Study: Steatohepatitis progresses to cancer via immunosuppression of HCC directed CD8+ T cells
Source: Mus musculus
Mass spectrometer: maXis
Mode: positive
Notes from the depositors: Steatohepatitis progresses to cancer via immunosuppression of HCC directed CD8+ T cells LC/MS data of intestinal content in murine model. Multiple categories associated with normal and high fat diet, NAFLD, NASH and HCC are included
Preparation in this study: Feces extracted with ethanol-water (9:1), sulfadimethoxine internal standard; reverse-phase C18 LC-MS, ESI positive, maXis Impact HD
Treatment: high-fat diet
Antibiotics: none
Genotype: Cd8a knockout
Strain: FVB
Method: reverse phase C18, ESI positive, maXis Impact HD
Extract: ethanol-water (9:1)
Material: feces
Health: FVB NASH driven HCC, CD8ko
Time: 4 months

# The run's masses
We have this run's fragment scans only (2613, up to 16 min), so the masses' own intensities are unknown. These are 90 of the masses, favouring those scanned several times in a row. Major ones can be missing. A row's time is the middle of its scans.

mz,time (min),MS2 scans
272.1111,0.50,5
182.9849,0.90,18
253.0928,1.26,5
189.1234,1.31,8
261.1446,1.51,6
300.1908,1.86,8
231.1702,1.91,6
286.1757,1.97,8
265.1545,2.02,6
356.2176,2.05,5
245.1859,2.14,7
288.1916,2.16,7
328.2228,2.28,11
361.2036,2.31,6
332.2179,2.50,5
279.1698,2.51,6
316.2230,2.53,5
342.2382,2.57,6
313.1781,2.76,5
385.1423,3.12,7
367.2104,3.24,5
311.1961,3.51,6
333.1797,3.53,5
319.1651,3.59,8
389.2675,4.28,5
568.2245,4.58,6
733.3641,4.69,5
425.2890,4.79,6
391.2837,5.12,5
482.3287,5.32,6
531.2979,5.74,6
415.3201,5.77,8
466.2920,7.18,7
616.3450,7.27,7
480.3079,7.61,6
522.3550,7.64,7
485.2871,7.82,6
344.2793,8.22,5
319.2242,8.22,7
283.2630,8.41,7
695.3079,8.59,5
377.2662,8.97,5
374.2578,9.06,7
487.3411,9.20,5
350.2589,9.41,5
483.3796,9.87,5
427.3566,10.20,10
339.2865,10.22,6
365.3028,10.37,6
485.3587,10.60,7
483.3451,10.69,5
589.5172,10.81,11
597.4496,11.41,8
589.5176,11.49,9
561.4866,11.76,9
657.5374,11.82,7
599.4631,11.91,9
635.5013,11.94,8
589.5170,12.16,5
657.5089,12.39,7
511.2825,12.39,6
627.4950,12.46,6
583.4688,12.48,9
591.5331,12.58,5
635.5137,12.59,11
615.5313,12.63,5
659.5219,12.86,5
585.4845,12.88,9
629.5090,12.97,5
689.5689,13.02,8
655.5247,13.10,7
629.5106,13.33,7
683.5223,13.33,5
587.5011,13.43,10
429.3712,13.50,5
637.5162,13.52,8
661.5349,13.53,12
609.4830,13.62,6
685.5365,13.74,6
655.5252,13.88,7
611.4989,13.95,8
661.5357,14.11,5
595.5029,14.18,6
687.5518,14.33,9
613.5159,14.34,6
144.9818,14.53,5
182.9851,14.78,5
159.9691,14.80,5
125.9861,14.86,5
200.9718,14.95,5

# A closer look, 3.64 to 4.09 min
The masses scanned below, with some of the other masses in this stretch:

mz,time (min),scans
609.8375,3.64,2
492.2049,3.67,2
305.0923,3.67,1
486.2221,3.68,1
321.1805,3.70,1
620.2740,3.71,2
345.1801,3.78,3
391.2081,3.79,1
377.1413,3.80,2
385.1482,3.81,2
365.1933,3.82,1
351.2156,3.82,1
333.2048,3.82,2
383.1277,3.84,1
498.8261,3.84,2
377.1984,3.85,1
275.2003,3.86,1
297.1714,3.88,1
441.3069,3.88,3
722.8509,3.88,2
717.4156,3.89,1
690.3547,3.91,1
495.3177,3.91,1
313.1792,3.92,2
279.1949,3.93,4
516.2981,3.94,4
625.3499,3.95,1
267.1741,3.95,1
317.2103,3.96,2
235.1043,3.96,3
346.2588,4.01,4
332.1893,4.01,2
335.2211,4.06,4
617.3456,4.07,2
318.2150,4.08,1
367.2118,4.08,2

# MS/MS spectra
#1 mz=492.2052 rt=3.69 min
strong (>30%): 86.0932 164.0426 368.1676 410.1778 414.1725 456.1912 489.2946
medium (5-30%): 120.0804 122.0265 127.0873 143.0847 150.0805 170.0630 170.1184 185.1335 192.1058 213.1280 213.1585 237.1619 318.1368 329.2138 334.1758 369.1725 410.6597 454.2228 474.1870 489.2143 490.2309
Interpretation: Small ions: 120.0804 C8H10N+. Possible markers: 120.0804 (phenylalanine immonium). No formula scored well. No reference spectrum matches.

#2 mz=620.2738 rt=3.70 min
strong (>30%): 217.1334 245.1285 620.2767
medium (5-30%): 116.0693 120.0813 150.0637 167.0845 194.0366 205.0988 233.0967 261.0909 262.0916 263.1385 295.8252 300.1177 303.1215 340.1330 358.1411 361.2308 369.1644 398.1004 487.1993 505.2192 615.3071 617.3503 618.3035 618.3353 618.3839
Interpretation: C29H42N5O8S+; most likely C29H41N5O8S as [M+H]+. No structure assigned. This scan alone may not settle the call. Confidence 0.91.
Structure candidates for C29H41N5O8S [M+H]+, most likely first:
  CSCCC(NC(=O)C(N)CCC(=O)O)C(=O)N1CCCC1C(=O)NC(Cc1ccccc1)C(=O)N1CCCC1C(=O)O (in silico) (0.21)
  not listed (0.79)
Fragment ions:
  120.0813 C8H10N+
  217.1334 C13H17N2O+
  233.0967 C17H13O+
  245.1285 C14H17N2O2+
  263.1385 C14H19N2O3+
  361.2308 C21H33N2OS+
  398.1004 C16H20N3O7S+
  620.2767 precursor

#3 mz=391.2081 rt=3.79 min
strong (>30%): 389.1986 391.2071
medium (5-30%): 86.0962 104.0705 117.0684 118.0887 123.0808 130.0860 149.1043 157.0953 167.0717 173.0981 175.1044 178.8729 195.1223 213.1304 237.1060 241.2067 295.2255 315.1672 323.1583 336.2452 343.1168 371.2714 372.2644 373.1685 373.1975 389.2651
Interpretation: Mass differences fit H2O to 373.1975. Small ions: 130.0860 C6H12NO2+, 123.0808 C8H11O+, 104.0705 C4H10NO2+, 86.0962 C5H12N+. Possible markers: 86.0962 (leucine or isoleucine immonium). No formula scored well. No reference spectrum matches.

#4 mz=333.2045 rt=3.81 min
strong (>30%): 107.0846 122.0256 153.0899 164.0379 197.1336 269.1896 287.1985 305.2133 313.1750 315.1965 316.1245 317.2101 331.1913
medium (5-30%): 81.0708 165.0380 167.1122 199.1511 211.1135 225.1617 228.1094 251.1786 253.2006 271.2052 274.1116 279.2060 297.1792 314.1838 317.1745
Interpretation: Composition C20H29O4+; not identified further. This scan alone may not settle the call.

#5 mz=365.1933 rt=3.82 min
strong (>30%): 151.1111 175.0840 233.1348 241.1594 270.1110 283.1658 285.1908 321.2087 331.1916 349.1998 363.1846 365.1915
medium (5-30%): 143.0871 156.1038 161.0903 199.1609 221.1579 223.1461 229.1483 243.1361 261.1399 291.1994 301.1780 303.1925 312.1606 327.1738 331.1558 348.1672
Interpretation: Mass differences fit NH3 to 348.1672, CH2O2 + H2O to 301.1780. No formula scored well. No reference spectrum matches.

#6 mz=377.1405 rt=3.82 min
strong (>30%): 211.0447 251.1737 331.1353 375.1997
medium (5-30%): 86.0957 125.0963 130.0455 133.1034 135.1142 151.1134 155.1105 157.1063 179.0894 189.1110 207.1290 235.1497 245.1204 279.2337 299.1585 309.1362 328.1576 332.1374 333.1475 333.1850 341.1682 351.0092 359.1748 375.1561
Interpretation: Mass differences fit CH2O2 to 331.1353. Small ions: 125.0963 C8H13O+. No formula scored well. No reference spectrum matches.

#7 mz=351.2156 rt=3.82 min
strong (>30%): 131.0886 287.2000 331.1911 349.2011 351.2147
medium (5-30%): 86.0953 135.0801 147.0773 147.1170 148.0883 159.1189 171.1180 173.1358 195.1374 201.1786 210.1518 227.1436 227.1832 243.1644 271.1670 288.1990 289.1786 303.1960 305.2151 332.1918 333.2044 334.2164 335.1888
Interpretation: Mass differences fit H2O to 333.2044, CH2O2 + H2O to 287.2000. Small ions: 147.1170 C11H15+, 135.0801 C9H11O+. No formula scored well. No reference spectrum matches.

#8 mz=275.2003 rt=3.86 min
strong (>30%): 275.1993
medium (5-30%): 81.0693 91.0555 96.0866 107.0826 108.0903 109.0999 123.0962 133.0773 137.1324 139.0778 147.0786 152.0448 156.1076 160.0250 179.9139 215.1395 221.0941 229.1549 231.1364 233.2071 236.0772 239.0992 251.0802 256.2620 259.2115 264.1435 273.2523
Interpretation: Ion formula probably C18H27O2+. This spectrum alone may not be enough to confirm it. Much of the strong signal is not assigned to this ion.

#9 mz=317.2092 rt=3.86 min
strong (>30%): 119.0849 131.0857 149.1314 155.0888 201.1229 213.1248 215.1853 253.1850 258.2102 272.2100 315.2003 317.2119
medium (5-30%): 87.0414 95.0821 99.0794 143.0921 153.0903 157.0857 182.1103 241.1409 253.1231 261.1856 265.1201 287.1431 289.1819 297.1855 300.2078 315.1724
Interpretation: Ion formula probably C18H30NaO3+. Another ion of the same compound would help confirm this.

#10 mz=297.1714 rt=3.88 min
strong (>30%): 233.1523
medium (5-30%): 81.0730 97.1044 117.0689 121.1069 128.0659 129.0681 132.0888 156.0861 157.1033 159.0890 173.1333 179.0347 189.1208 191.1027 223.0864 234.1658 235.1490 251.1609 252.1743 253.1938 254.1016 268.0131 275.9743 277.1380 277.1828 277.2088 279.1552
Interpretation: No formula scored well. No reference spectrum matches.

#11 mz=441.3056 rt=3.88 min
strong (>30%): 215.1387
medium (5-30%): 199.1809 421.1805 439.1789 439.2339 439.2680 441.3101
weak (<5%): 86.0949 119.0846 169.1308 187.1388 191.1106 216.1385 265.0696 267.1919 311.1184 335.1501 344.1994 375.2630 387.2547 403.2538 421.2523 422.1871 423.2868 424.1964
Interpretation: C22H41N4O5+; most likely C22H40N4O5 as [M+H]+. No structure assigned. Confidence 0.88. Likely class: Polypeptides. This scan alone may not settle the call.
Structure candidates for C22H40N4O5 [M+H]+, most likely first:
  CCC(C)C(NC(=O)C(N)CC(C)C)C(=O)N1CCCC1C(=O)NC(C(=O)O)C(C)C (in silico) (0.04)
  CC(C)CC(N)C(=O)NC(CC(C)C)C(=O)N1CCCC1C(=O)NC(C(=O)O)C(C)C (in silico) (0.04)
  CCC(C)C(N)C(=O)NC(C(=O)N1CCCC1C(=O)NC(C(=O)O)C(C)C)C(C)CC (in silico) (0.03)
  not listed (0.89)
Fragment ions:
  199.1809 C11H23N2O+
  215.1387 C10H19N2O3+
  441.3101 precursor

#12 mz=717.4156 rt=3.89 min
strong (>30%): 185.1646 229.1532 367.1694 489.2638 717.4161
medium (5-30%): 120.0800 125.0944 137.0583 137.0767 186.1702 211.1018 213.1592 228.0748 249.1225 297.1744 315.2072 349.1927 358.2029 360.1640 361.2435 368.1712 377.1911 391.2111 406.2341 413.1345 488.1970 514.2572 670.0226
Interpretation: Ion formula probably C36H57N6O9+. This scan alone may not settle the call. Confidence 0.66.
Fragment ions:
  120.0800 C8H10N+
  137.0583 C6H7N3O+•
  185.1646 C10H21N2O+
  213.1592 C11H21N2O2+
  249.1225 C13H17N2O3+
  315.2072 C19H27N2O2+
  358.2029 C22H24N5+
  361.2435 C16H33N4O5+
  367.1694 C26H23O2+
  391.2111 C22H31O6+
  406.2341 C21H32N3O5+
  413.1345 C21H21N2O7+
  514.2572 C29H38O8+•
  717.4161 precursor

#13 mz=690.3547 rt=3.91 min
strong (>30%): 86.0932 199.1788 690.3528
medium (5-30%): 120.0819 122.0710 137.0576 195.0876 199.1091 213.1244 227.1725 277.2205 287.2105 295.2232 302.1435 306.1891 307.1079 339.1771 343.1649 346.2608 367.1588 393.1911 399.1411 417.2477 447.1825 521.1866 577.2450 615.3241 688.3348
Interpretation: Mass differences fit C2H5NO2 to 615.3241. Small ions: 122.0710 C6H8N3+. No formula scored well. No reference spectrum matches.

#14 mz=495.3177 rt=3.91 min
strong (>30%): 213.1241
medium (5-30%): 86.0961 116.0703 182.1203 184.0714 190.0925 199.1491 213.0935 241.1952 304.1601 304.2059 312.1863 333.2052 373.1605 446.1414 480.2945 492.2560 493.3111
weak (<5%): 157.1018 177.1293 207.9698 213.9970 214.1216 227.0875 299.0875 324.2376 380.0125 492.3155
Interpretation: Small ions: 116.0703 C5H10NO2+, 86.0961 C5H12N+. No formula scored well. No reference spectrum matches.

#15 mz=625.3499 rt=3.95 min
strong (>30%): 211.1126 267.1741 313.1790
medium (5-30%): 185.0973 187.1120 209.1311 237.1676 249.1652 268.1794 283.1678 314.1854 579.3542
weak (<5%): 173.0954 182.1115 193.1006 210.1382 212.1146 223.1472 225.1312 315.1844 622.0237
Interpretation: Ion formula probably C40H49O6+. Confidence 0.68.
Fragment ions:
  187.1120 C13H15O+
  211.1126 C15H15O+
  223.1472 C17H19+
  267.1741 C19H23O+
  313.1790 C20H25O3+

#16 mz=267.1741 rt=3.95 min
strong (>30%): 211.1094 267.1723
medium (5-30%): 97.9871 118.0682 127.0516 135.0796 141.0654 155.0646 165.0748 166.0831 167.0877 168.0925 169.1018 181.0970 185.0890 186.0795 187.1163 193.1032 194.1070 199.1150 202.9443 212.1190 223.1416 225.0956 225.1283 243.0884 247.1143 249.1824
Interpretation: Mass differences fit C3H6 to 225.1283. No formula scored well. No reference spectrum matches.

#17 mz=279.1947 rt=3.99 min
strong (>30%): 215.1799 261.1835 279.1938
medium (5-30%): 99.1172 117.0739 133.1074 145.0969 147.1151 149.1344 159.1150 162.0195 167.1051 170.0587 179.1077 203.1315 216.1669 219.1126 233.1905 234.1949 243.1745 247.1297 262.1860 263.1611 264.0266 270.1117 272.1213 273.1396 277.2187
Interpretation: Composition C17H27O3+; not identified further.

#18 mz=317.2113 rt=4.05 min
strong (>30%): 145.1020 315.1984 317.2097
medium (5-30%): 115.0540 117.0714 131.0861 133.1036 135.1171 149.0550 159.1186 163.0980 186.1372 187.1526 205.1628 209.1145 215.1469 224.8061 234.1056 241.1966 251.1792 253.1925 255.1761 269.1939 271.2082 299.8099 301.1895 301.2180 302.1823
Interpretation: C20H29O3+; most likely C20H28O3 as [M+H]+. No structure assigned.

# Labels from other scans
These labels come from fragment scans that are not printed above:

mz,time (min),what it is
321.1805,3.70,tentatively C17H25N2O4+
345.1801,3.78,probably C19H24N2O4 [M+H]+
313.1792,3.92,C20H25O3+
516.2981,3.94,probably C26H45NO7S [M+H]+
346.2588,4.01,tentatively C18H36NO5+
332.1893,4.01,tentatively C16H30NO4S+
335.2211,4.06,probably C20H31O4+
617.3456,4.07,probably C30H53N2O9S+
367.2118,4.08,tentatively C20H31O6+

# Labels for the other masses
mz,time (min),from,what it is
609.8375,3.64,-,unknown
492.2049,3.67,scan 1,unknown
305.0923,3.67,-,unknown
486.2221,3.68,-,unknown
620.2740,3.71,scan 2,probably C29H41N5O8S [M+H]+
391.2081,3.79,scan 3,unknown
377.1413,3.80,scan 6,unknown
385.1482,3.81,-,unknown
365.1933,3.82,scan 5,unknown
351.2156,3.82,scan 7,unknown
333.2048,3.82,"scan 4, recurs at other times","probably C20H29O4+ (perhaps background, or a peak's tail)"
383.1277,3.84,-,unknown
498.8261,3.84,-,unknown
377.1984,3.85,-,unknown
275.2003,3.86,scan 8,tentatively C18H27O2+ (the spectrum may be mixed)
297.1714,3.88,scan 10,unknown
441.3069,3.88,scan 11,probably C22H40N4O5 [M+H]+
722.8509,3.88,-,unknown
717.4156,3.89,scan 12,tentatively C36H57N6O9+
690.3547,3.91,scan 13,unknown
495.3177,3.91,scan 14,unknown
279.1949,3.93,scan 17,probably C17H27O3+
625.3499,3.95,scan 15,tentatively C40H49O6+
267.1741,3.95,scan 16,unknown
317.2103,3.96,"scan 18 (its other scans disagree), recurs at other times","probably C20H28O3 [M+H]+ (perhaps background, or a peak's tail)"
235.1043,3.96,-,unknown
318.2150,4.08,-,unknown